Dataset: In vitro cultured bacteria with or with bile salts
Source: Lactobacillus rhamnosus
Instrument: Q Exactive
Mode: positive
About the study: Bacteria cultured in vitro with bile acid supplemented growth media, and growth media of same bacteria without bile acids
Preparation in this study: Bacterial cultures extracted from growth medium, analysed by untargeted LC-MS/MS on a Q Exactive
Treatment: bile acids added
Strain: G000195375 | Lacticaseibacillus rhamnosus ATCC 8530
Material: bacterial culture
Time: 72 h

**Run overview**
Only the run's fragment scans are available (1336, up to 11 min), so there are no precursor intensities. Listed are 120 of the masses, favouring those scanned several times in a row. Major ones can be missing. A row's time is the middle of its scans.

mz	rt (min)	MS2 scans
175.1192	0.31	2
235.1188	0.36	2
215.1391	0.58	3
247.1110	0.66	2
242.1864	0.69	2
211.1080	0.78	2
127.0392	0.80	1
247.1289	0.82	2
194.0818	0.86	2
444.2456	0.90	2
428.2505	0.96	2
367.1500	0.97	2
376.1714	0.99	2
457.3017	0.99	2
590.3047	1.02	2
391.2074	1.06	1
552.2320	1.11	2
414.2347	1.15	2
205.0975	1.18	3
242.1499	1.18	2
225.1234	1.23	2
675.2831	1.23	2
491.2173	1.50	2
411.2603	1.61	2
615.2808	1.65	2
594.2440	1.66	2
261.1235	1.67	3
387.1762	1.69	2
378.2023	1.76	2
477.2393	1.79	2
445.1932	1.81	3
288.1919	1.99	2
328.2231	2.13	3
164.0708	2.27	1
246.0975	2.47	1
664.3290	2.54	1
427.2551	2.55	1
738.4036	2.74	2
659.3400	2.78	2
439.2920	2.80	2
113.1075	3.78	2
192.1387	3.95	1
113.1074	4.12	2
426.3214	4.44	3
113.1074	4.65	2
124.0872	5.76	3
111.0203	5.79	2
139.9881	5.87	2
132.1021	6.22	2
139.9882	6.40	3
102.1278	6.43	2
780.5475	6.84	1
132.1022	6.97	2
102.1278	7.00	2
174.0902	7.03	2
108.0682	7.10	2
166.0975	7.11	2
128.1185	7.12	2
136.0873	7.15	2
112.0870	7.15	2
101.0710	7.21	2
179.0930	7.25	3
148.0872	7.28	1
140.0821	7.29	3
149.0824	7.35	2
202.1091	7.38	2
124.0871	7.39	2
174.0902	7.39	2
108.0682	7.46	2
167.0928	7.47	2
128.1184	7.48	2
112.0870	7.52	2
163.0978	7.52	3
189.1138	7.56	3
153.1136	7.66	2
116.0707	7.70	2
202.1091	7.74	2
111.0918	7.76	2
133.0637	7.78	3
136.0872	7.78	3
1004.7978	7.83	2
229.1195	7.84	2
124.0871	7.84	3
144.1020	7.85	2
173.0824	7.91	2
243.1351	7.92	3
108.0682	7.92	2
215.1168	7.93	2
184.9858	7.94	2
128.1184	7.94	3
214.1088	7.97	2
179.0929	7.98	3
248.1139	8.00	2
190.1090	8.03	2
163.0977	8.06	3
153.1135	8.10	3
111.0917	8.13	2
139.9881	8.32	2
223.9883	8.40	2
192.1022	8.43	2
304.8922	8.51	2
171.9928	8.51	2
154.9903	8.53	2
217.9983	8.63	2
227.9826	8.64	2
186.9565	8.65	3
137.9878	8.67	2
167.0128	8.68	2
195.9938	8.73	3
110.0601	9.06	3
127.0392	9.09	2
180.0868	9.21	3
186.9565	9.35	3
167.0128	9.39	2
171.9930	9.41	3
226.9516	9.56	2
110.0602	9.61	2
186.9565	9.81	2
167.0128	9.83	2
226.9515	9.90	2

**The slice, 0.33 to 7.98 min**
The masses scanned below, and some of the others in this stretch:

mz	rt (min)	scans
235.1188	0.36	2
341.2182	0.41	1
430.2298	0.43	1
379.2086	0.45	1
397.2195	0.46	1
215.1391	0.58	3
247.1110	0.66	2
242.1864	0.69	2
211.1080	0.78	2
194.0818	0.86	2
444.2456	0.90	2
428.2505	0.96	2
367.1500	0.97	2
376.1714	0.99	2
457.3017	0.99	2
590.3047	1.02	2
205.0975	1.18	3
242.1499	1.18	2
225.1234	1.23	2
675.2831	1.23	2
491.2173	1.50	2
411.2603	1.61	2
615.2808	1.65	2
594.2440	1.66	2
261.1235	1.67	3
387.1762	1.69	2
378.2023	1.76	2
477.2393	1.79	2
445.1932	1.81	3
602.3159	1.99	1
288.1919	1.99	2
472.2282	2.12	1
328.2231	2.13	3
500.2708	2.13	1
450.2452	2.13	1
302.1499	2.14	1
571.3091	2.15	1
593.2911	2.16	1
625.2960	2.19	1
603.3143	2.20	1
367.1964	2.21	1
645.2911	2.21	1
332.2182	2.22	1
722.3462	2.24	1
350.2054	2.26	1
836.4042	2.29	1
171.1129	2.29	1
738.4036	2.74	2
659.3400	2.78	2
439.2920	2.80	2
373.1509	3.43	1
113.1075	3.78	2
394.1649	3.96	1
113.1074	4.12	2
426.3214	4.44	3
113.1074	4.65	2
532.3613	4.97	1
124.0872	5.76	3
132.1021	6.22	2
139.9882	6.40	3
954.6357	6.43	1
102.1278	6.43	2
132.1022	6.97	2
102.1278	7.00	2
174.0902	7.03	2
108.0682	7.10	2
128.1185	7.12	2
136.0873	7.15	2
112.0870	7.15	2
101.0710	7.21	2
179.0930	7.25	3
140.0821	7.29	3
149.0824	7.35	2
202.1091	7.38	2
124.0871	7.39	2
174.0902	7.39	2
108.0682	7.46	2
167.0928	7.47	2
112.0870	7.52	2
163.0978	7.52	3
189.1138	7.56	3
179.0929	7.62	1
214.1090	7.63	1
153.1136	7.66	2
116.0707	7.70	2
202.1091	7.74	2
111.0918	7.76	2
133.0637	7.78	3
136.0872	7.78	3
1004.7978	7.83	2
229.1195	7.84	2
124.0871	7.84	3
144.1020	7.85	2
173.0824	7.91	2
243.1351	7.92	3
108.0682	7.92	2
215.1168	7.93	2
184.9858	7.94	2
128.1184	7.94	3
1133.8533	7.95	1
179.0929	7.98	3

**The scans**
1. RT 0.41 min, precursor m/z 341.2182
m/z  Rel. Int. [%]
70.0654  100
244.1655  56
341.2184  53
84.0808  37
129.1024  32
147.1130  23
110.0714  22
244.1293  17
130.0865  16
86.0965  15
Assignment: [M+H]+, C16H28N4O4, NCCCCC(NC(=O)C1CCCN1C(=O)C1CCCN1)C(=O)O, prolylprolyllysine [level 2] Regioisomers cannot be ruled out by MS2.
Assigned peaks: 341.2184 precursor | 244.1655 C11H22N3O3+ | 147.1130 C6H15N2O2+ | 130.0865 C6H12NO2+ | 129.1024 C6H13N2O+ | 110.0714 C5H8N3+ | 86.0965 C5H12N+ | 84.0808 C5H10N+ | 70.0654 C4H8N+ pyrrolinium (proline/pyrrolidine immonium)

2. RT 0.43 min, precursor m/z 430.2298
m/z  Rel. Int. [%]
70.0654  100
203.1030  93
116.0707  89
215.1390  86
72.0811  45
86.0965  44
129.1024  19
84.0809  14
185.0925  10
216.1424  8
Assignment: Likely formula C18H31N5O7 ([M+H]+, ion C18H32N5O7+). (p = 0.94).
Assigned peaks: 215.1390 C10H19N2O3+ | 203.1030 C8H15N2O4+ | 185.0925 C8H13N2O3+ | 129.1024 C6H13N2O+ | 116.0707 C5H10NO2+ | 86.0965 C5H12N+ | 84.0809 C5H10N+ | 72.0811 C4H10N+ | 70.0654 C4H8N+

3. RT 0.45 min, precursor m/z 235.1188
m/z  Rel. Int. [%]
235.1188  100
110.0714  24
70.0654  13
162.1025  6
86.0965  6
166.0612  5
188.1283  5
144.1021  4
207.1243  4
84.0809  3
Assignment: Composition C11H15N4O2+; not identified further. (p = 0.99). Class: Carboxylic acids and derivatives.
Assigned peaks: 235.1188 precursor | 207.1243 C10H15N4O+ | 166.0612 C7H8N3O2+ | 162.1025 C9H12N3+ | 110.0714 C5H8N3+ | 86.0965 C5H12N+ | 84.0809 C5H10N+ | 70.0654 C4H8N+

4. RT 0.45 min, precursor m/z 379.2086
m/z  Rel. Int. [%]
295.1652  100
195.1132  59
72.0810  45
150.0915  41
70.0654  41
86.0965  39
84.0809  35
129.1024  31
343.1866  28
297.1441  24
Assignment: Likely formula C16H30N2O8 ([M+H]+, ion C16H31N2O8+). (p = 0.92). Class: Carboxylic acids and derivatives.
Assigned peaks: 343.1866 C16H27N2O6+ | 297.1441 C14H21N2O5+ | 295.1652 C15H23N2O4+ | 195.1132 C10H15N2O2+ | 150.0915 C9H12NO+ | 129.1024 C6H13N2O+ | 86.0965 C5H12N+ | 84.0809 C5H10N+ | 72.0810 C4H10N+ | 70.0654 C4H8N+
Chance of each structure for C16H30N2O8 [M+H]+: CC(C)C(NC(=O)C(NCC(=O)C(O)C(O)C(O)CO)C(C)C)C(=O)O (in silico) 12% | CC(C)C(NC(=O)C(NCC1(O)OC(CO)C(O)C1O)C(C)C)C(=O)O (in silico) 4% | something else 84%

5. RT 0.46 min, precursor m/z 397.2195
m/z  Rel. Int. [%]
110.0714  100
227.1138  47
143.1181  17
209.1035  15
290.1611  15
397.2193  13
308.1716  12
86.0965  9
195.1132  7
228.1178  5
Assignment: Likely formula C17H28N6O5 ([M+H]+, ion C17H29N6O5+). (p = 0.99). Class: Polypeptides.
Assigned peaks: 397.2193 precursor | 308.1716 C14H22N5O3+ | 290.1611 C14H20N5O2+ | 227.1138 C9H15N4O3+ | 209.1035 C9H13N4O2+ | 195.1132 C10H15N2O2+ | 143.1181 C7H15N2O+ | 110.0714 C5H8N3+ | 86.0965 C5H12N+
Chance of each structure for C17H28N6O5 [M+H]+: CC(C)CC(NC(=O)CN)C(=O)NC(Cc1cnc[nH]1)C(=O)NC(C)C(=O)O (in silico) 12% | CCC(C)C(NC(=O)CN)C(=O)NC(Cc1cnc[nH]1)C(=O)NC(C)C(=O)O (in silico) 10% | something else 78%

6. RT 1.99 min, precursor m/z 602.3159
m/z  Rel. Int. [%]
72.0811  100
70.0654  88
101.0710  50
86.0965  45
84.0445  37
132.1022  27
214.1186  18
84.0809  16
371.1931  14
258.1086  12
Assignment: Best ion formula, uncertain: C25H44N7O10+. Another ion of the same compound would help confirm this. (p = 0.62).
Assigned peaks: 371.1931 C16H27N4O6+ | 258.1086 C10H16N3O5+ | 214.1186 C9H16N3O3+ | 132.1022 C6H14NO2+ | 101.0710 C4H9N2O+ | 86.0965 C5H12N+ | 84.0809 C5H10N+ | 84.0445 C4H6NO+ | 72.0811 C4H10N+ | 70.0654 C4H8N+

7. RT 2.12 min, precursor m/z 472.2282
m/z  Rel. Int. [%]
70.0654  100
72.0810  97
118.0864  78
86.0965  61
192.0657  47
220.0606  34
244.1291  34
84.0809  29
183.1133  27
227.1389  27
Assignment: Small ions: 118.0864 C5H12NO2+, 86.0965 C5H12N+, 84.0809 C5H10N+, 72.0810 C4H10N+, 70.0654 C4H8N+. No formula scored well. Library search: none.

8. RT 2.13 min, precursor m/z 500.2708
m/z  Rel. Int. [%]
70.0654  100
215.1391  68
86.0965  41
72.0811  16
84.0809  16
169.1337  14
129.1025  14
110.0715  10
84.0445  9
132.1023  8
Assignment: Likely formula C22H37N5O8 ([M+H]+, ion C22H38N5O8+). (p = 0.80).
Assigned peaks: 215.1391 C10H19N2O3+ | 169.1337 C9H17N2O+ | 132.1023 C6H14NO2+ | 129.1025 C6H13N2O+ | 110.0715 C5H8N3+ | 86.0965 C5H12N+ | 84.0809 C5H10N+ | 84.0445 C4H6NO+ | 72.0811 C4H10N+ | 70.0654 C4H8N+

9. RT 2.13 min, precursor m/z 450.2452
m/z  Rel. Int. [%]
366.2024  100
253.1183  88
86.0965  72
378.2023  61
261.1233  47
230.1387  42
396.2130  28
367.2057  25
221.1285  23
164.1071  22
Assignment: Likely magnesium adduct ion: MgC18H39N4O5Cl+. (p = 0.74)

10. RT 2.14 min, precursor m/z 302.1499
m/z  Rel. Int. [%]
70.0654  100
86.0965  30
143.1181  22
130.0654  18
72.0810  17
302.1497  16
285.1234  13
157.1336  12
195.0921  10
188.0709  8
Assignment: [M+H]+ of C16H19N3O3; probably prolyltryptophan, O=C(O)C(Cc1c[nH]c2ccccc12)NC(=O)C1CCCN1 or a near isomer. (p = 0.73). Class: Carboxylic acids and derivatives.
Assigned peaks: 302.1497 precursor | 285.1234 C16H17N2O3+ | 195.0921 C13H11N2+ | 188.0709 C11H10NO2+ | 143.1181 C7H15N2O+ | 130.0654 C9H8N+ | 86.0965 C5H12N+ | 72.0810 C4H10N+ | 70.0654 C4H8N+

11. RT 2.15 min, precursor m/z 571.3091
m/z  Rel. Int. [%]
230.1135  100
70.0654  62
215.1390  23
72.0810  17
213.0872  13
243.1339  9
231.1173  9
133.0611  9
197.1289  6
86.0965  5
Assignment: Small ions: 86.0965 C5H12N+, 72.0810 C4H10N+, 70.0654 C4H8N+. No formula scored well. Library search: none.

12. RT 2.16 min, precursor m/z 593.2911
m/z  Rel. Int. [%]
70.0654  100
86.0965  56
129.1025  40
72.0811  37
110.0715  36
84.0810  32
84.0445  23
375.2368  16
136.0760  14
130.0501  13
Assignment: Small ions: 136.0760 C8H10NO+, 130.0501 C5H8NO3+, 129.1025 C6H13N2O+, 110.0715 C5H8N3+, 86.0965 C5H12N+, 84.0810 C5H10N+, 84.0445 C4H6NO+, 72.0811 C4H10N+, 70.0654 C4H8N+. No formula scored well. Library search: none.

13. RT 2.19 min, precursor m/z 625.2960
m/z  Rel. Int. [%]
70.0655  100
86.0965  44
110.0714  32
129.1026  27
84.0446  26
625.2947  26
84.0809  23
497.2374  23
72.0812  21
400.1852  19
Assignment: [M+Na]+ of C29H42N6O8; probably CC(C)C(N)C(=O)N1CCCC1C(=O)NC(Cc1ccc(O)cc1)C(=O)N1CCCC1C(=O)NC(CCC(N)=O)C(=O)O or a near isomer. (p = 0.74). Class: Polypeptides. Another ion of the same compound would help confirm this.
Assigned peaks: 625.2947 precursor | 400.1852 C19H27N3NaO5+ | 129.1026 C6H13N2O+ | 110.0714 C5H8N3+ | 86.0965 C5H12N+ | 84.0809 C5H10N+ | 84.0446 C4H6NO+ | 72.0812 C4H10N+ | 70.0655 C4H8N+

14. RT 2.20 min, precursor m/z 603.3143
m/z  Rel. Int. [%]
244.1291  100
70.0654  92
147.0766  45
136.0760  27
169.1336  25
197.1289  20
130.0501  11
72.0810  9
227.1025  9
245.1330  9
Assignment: Appears at about the same time as scan 13, and together they fit one molecule, C29H42N6O8, as [M+Na]+ there and [M+H]+ here. [M+H]+ of C29H42N6O8; probably CC(C)C(N)C(=O)N1CCCC1C(=O)NC(Cc1ccc(O)cc1)C(=O)N1CCCC1C(=O)NC(CCC(N)=O)C(=O)O or a near isomer. (p = 0.79).
Assigned peaks: 244.1291 C10H18N3O4+ | 227.1025 C10H15N2O4+ | 197.1289 C10H17N2O2+ | 169.1336 C9H17N2O+ | 147.0766 C5H11N2O3+ | 136.0760 C8H10NO+ | 130.0501 C5H8NO3+ | 72.0810 C4H10N+ | 70.0654 C4H8N+

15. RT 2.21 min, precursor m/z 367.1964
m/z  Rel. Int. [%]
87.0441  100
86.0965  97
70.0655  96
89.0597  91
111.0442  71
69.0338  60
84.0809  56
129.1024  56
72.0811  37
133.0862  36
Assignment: Small ions: 133.0862 C6H13O3+, 129.1024 C6H13N2O+, 111.0442 C6H7O2+, 89.0597 C4H9O2+, 87.0441 C4H7O2+, 86.0965 C5H12N+, 84.0809 C5H10N+, 72.0811 C4H10N+, 70.0655 C4H8N+, 69.0338 C4H5O+. No formula scored well. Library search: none.

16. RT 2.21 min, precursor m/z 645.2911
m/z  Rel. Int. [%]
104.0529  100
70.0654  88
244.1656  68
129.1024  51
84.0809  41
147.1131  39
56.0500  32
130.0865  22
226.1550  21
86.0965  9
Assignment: Best ion formula, uncertain: C35H41N4O8+. This spectrum alone may not be enough to confirm it. (p = 0.57).
Assigned peaks: 244.1656 C11H22N3O3+ | 226.1550 C11H20N3O2+ | 147.1131 C6H15N2O2+ | 130.0865 C6H12NO2+ | 129.1024 C6H13N2O+ | 86.0965 C5H12N+ | 84.0809 C5H10N+ | 70.0654 C4H8N+ | 56.0500 C3H6N+

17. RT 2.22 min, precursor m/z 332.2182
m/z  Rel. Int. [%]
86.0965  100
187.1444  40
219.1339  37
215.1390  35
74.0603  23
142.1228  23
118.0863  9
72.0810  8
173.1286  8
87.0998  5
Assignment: Tentatively Ile-Thr-Val, CCC(C)C(N)C(=O)NC(C(=O)NC(C(=O)O)C(C)C)C(C)O or a related isomer (C15H29N3O5, [M+H]+). (p = 0.52).
Assigned peaks: 219.1339 C9H19N2O4+ | 215.1390 C10H19N2O3+ | 187.1444 C9H19N2O2+ | 173.1286 C8H17N2O2+ | 142.1228 C8H16NO+ | 118.0863 C5H12NO2+ | 86.0965 C5H12N+ | 74.0603 C3H8NO+ | 72.0810 C4H10N+
Chance of each structure for C15H29N3O5 [M+H]+: Ile-Thr-Val, CCC(C)C(N)C(=O)NC(C(=O)NC(C(=O)O)C(C)C)C(C)O 41% | Leu-Thr-Val, CC(C)CC(N)C(=O)NC(C(=O)NC(C(=O)O)C(C)C)C(C)O 7% | something else 52%

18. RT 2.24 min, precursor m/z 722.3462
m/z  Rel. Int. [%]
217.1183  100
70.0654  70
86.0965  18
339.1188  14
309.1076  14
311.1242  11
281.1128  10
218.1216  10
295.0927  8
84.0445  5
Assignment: Small ions: 86.0965 C5H12N+, 84.0445 C4H6NO+, 70.0654 C4H8N+. No formula scored well. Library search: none.

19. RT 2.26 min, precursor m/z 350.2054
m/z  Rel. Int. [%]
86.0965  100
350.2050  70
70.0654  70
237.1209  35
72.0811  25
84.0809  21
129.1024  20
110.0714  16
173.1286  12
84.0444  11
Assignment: Likely formula C16H29N3O4 ([M+Na]+, ion C16H29N3NaO4+). Another ion of the same compound would help confirm this. (p = 0.76).
Assigned peaks: 350.2050 precursor | 237.1209 C10H18N2NaO3+ | 173.1286 C8H17N2O2+ | 129.1024 C6H13N2O+ | 110.0714 C5H8N3+ | 86.0965 C5H12N+ | 84.0809 C5H10N+ | 84.0444 C4H6NO+ | 72.0811 C4H10N+ | 70.0654 C4H8N+

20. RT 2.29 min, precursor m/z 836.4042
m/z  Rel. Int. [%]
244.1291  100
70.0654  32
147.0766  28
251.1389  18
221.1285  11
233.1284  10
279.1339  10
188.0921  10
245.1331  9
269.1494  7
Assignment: Best ion formula, uncertain: C38H58N7O14+. (p = 0.66).
Assigned peaks: 279.1339 C14H19N2O4+ | 269.1494 C13H21N2O4+ | 251.1389 C13H19N2O3+ | 244.1291 C10H18N3O4+ | 233.1284 C13H17N2O2+ | 221.1285 C12H17N2O2+ | 188.0921 C8H14NO4+ | 147.0766 C5H11N2O3+ | 70.0654 C4H8N+

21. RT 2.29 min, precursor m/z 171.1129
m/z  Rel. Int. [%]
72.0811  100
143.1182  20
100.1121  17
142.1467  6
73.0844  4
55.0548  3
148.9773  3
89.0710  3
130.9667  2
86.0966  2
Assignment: Likely formula C8H14N2O2 ([M+H]+, ion C8H15N2O2+). (p = 0.88). Class: Carboxylic acids and derivatives.
Assigned peaks: 143.1182 C7H15N2O+ | 100.1121 C6H14N+ | 72.0811 C4H10N+
Chance of each structure for C8H14N2O2 [M+H]+: 2-methyl-5-propan-2-yl-2,5-dihydropyrazine-3,6-diol, CC1N=C(O)C(C(C)C)N=C1O 24% | 3-methyl-6-propylpiperazine-2,5-dione, CCCC1NC(=O)C(C)NC1=O 7% | 2-(2-hydroxyethyl)-4-propyl-1,4-dihydroimidazol-5-one, CCCC1N=C(CCO)NC1=O 3% | something else 66%

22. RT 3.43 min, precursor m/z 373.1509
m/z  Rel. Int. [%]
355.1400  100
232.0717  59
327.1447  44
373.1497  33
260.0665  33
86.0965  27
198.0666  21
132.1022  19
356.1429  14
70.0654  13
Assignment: Likely formula C18H20N4O5 ([M+H]+, ion C18H21N4O5+). (p = 0.75).
Assigned peaks: 373.1497 precursor | 355.1400 C18H19N4O4+ | 327.1447 C17H19N4O3+ | 260.0665 C12H10N3O4+ | 232.0717 C11H10N3O3+ | 198.0666 C11H8N3O+ | 132.1022 C6H14NO2+ | 86.0965 C5H12N+ | 70.0654 C4H8N+

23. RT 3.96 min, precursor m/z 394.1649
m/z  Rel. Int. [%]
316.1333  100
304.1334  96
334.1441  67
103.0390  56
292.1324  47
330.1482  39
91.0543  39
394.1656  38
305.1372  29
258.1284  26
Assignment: Likely formula C23H23NO5 ([M+H]+, ion C23H24NO5+). (p = 0.74).
Assigned peaks: 394.1656 precursor | 334.1441 C21H20NO3+ | 330.1482 C22H20NO2+ | 316.1333 C21H18NO2+ | 304.1334 C20H18NO2+ | 292.1324 C19H18NO2+ | 258.1284 C19H16N+ | 103.0390 C4H7O3+ | 91.0543 C7H7+

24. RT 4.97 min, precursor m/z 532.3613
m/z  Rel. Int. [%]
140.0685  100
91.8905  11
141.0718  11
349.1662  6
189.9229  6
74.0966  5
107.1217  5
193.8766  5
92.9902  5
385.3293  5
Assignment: Best ion formula, uncertain: C29H51NNaO6+. (p = 0.68).
Assigned peaks: 140.0685 C5H11NNaO2+ | 74.0966 C4H12N+

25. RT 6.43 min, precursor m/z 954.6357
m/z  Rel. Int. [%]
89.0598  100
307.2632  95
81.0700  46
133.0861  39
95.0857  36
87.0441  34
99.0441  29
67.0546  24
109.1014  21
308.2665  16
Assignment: Best ion formula, uncertain: C48H92NO17+. (p = 0.56).
Assigned peaks: 307.2632 C20H35O2+ | 133.0861 C6H13O3+ | 109.1014 C8H13+ | 99.0441 C5H7O2+ | 95.0857 C7H11+ | 89.0598 C4H9O2+ | 87.0441 C4H7O2+ | 81.0700 C6H9+ | 67.0546 C5H7+

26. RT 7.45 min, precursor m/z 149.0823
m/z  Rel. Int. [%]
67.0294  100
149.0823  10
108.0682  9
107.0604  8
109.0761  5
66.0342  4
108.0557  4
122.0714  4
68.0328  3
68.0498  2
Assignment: Composition C7H9N4+; not identified further. (p = 1.00).
Assigned peaks: 149.0823 precursor | 109.0761 C6H9N2+ | 108.0557 C5H6N3+ | 107.0604 C6H7N2+ | 67.0294 C3H3N2+ | 66.0342 C4H4N+

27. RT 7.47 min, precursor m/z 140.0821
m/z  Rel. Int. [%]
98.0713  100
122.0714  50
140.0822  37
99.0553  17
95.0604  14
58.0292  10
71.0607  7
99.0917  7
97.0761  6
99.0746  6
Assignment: Likely formula C6H9N3O ([M+H]+, ion C6H10N3O+). (p = 0.85).
Assigned peaks: 140.0822 precursor | 122.0714 C6H8N3+ | 99.0553 C4H7N2O+ | 98.0713 C4H8N3+ | 97.0761 C5H9N2+ | 95.0604 C5H7N2+ | 71.0607 C3H7N2+ | 58.0292 C2H4NO+

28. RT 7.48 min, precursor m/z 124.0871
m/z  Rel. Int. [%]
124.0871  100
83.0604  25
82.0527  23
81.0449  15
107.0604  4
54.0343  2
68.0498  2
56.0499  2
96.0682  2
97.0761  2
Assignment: Composition C6H10N3+; not identified further. (p = 1.00).
Assigned peaks: 124.0871 precursor | 107.0604 C6H7N2+ | 97.0761 C5H9N2+ | 83.0604 C4H7N2+ | 81.0449 C4H5N2+ | 68.0498 C4H6N+ | 56.0499 C3H6N+ | 54.0343 C3H4N+

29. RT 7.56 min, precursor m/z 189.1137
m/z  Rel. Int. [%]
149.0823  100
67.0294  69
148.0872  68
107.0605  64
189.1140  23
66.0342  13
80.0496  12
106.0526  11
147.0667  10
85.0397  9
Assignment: Best ion formula, uncertain: C10H13N4+. (p = 0.69).
Assigned peaks: 189.1140 precursor | 149.0823 C7H9N4+ | 148.0872 C8H10N3+ | 147.0667 C7H7N4+ | 107.0605 C6H7N2+ | 106.0526 C6H6N2+• | 80.0496 C5H6N+ | 67.0294 C3H3N2+ | 66.0342 C4H4N+

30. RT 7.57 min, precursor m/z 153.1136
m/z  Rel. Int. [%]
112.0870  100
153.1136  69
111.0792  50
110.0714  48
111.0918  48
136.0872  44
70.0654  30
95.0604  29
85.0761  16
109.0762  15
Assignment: Composition C7H13N4+; not identified further. (p = 0.98).
Assigned peaks: 153.1136 precursor | 136.0872 C7H10N3+ | 112.0870 C5H10N3+ | 111.0918 C6H11N2+ | 110.0714 C5H8N3+ | 109.0762 C6H9N2+ | 95.0604 C5H7N2+ | 85.0761 C4H9N2+ | 70.0654 C4H8N+

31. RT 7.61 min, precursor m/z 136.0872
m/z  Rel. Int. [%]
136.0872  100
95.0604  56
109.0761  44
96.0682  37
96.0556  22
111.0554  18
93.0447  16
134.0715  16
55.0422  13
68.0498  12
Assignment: Composition C7H10N3+; not identified further. (p = 0.94).
Assigned peaks: 136.0872 precursor | 109.0761 C6H9N2+ | 96.0556 C4H6N3+ | 95.0604 C5H7N2+ | 93.0447 C5H5N2+ | 68.0498 C4H6N+

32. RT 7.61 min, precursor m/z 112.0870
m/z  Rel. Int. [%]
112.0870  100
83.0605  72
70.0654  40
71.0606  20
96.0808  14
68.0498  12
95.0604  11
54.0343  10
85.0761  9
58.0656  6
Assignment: Composition C5H10N3+; not identified further. (p = 1.00).
Assigned peaks: 112.0870 precursor | 95.0604 C5H7N2+ | 85.0761 C4H9N2+ | 83.0605 C4H7N2+ | 71.0606 C3H7N2+ | 70.0654 C4H8N+ | 68.0498 C4H6N+ | 58.0656 C3H8N+ | 54.0343 C3H4N+

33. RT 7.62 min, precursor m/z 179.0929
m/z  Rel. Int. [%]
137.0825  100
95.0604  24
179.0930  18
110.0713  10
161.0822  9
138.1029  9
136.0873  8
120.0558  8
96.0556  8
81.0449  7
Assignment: Composition C8H11N4O+; not identified further. (p = 0.96).
Assigned peaks: 179.0930 precursor | 161.0822 C8H9N4+ | 137.0825 C6H9N4+ | 136.0873 C7H10N3+ | 120.0558 C6H6N3+ | 110.0713 C5H8N3+ | 96.0556 C4H6N3+ | 95.0604 C5H7N2+ | 81.0449 C4H5N2+

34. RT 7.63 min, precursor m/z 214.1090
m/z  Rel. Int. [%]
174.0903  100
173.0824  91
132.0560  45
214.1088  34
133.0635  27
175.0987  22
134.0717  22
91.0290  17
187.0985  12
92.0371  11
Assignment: Composition C11H12N5+; not identified further. (p = 0.96).
Assigned peaks: 214.1088 precursor | 187.0985 C10H11N4+ | 175.0987 C9H11N4+ | 174.0903 C9H10N4+• | 173.0824 C9H9N4+ | 134.0717 C7H8N3+ | 133.0635 C7H7N3+• | 132.0560 C7H6N3+ | 92.0371 C5H4N2+• | 91.0290 C5H3N2+

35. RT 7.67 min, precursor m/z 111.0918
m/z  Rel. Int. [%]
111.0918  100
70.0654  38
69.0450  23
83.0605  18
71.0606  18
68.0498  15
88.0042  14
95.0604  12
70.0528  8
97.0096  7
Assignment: Composition C6H11N2+; not identified further. (p = 1.00).
Assigned peaks: 111.0918 precursor | 95.0604 C5H7N2+ | 83.0605 C4H7N2+ | 71.0606 C3H7N2+ | 70.0654 C4H8N+ | 69.0450 C3H5N2+ | 68.0498 C4H6N+

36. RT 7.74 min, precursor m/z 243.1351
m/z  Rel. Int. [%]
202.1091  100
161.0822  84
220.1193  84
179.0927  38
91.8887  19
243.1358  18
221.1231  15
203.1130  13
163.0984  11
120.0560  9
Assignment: Composition C12H15N6+; not identified further. Another ion of the same compound would help confirm this. (p = 0.97).
Assigned peaks: 243.1358 precursor | 202.1091 C10H12N5+ | 163.0984 C8H11N4+ | 161.0822 C8H9N4+ | 120.0560 C6H6N3+

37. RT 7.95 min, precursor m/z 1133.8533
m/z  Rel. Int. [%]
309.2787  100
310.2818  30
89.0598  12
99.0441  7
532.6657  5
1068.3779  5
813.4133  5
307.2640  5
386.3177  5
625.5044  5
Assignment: Small ions: 99.0441 C5H7O2+, 89.0598 C4H9O2+. No formula scored well. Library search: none.

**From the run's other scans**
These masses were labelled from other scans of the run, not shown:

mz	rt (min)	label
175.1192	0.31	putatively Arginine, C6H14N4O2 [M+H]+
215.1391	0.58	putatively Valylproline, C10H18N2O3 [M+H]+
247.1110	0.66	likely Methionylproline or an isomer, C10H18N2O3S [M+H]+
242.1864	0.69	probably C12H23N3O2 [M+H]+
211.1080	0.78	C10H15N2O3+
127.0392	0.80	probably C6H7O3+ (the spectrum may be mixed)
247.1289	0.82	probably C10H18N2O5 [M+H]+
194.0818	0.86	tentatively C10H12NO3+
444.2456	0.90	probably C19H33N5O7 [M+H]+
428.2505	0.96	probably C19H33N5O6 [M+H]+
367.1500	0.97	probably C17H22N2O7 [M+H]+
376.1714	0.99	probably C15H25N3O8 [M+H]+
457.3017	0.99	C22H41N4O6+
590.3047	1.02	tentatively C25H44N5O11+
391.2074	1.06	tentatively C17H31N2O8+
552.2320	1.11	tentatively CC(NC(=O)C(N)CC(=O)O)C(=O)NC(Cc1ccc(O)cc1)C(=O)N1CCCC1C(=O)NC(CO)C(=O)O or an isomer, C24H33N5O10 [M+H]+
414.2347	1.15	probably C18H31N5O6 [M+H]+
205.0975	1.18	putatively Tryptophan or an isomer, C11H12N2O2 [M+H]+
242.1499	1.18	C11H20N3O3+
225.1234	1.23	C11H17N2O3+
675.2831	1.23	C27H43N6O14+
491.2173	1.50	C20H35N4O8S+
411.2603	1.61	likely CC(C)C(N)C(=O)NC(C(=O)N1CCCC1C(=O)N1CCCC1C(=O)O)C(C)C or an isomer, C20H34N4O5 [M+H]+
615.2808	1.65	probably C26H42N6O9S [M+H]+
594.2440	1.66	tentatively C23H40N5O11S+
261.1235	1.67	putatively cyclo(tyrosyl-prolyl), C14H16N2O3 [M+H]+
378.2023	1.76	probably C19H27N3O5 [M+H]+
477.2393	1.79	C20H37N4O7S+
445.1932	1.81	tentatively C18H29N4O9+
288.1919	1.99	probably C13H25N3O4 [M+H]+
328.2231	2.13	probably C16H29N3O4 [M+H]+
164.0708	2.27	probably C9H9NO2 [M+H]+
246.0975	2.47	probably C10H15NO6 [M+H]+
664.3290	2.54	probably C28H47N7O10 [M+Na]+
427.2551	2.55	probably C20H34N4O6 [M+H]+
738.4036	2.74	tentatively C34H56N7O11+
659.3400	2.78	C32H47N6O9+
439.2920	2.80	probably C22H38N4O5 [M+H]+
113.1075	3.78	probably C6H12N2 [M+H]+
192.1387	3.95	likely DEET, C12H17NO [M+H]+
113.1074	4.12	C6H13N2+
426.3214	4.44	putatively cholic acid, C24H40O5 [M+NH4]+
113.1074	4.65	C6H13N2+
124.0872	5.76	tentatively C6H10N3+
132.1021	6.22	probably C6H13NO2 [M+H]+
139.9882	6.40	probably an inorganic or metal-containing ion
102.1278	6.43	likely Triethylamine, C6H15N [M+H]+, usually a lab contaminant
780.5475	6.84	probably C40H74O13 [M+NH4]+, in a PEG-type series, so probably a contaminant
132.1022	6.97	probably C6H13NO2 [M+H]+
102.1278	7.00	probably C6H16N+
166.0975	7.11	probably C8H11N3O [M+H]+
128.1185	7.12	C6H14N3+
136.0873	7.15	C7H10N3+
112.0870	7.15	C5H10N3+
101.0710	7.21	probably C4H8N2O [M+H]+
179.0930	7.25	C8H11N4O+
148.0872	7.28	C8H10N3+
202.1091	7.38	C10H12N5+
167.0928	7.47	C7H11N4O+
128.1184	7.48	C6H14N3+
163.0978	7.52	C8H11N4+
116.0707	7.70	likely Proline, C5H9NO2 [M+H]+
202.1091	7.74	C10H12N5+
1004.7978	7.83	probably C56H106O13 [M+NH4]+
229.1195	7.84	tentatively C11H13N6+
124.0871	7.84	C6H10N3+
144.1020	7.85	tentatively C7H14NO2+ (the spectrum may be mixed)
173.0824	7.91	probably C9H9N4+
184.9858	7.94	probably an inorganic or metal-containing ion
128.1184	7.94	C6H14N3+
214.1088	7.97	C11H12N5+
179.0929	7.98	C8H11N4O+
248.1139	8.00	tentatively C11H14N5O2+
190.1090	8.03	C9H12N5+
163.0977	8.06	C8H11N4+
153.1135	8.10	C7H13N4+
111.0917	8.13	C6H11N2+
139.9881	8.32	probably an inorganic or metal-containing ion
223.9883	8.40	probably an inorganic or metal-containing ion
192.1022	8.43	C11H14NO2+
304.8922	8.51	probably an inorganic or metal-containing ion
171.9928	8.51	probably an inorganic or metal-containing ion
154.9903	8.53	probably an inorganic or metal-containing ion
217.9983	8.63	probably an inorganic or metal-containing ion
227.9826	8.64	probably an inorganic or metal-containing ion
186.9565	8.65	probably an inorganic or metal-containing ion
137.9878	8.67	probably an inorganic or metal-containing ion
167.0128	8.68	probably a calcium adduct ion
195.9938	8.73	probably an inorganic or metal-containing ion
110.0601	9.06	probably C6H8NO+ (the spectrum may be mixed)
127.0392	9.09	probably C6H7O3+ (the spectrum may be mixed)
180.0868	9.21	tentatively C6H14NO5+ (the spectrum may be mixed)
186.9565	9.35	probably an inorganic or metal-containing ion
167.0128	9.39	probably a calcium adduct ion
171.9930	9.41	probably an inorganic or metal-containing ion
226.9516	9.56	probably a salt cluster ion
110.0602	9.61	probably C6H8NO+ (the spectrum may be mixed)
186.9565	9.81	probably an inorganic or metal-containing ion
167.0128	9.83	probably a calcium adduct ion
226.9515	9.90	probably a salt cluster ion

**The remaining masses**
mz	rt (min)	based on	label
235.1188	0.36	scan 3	C11H15N4O2+
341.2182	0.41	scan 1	putatively prolylprolyllysine, C16H28N4O4 [M+H]+
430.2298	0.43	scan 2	probably C18H31N5O7 [M+H]+
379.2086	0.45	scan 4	probably C16H30N2O8 [M+H]+
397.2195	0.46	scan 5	probably C17H28N6O5 [M+H]+
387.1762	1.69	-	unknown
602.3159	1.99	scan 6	tentatively C25H44N7O10+
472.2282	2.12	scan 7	unknown
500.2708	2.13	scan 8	probably C22H37N5O8 [M+H]+
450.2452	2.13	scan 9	probably a magnesium adduct ion
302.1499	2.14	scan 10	likely prolyltryptophan or an isomer, C16H19N3O3 [M+H]+
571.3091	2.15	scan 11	unknown
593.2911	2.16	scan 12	unknown
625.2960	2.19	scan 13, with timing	probably [M+Na]+ of the molecule that gives 603.3143 (C29H42N6O8)
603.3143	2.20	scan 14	likely CC(C)C(N)C(=O)N1CCCC1C(=O)NC(Cc1ccc(O)cc1)C(=O)N1CCCC1C(=O)NC(CCC(N)=O)C(=O)O or an isomer, C29H42N6O8 [M+H]+
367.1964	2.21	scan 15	unknown
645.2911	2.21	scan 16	tentatively C35H41N4O8+
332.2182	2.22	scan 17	tentatively Ile-Thr-Val or an isomer, C15H29N3O5 [M+H]+
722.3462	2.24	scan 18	unknown
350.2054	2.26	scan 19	probably C16H29N3O4 [M+Na]+
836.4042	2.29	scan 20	tentatively C38H58N7O14+
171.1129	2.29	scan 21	probably C8H14N2O2 [M+H]+
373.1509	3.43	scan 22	probably C18H20N4O5 [M+H]+
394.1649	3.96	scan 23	probably C23H23NO5 [M+H]+
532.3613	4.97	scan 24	tentatively C29H51NNaO6+
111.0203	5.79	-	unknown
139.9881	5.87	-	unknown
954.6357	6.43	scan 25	tentatively C48H92NO17+
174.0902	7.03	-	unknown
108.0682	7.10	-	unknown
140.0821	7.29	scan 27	probably C6H9N3O [M+H]+
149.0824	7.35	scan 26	C7H9N4+
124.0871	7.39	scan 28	C6H10N3+
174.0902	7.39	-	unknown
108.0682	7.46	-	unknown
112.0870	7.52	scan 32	C5H10N3+
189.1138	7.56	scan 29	tentatively C10H13N4+
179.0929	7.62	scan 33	C8H11N4O+
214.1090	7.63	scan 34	C11H12N5+
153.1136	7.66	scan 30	C7H13N4+
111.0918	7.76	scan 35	C6H11N2+
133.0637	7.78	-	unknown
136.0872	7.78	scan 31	C7H10N3+
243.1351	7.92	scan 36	probably C12H15N6+
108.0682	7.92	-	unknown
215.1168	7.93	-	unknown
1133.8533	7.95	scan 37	unknown

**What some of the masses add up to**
- At 2.20 min, 2 masses probably come from one molecule, likely CC(C)C(N)C(=O)N1CCCC1C(=O)NC(Cc1ccc(O)cc1)C(=O)N1CCCC1C(=O)NC(CCC(N)=O)C(=O)O or an isomer (C29H42N6O8): 603.3143 [M+H]+ and 625.2960 [M+Na]+.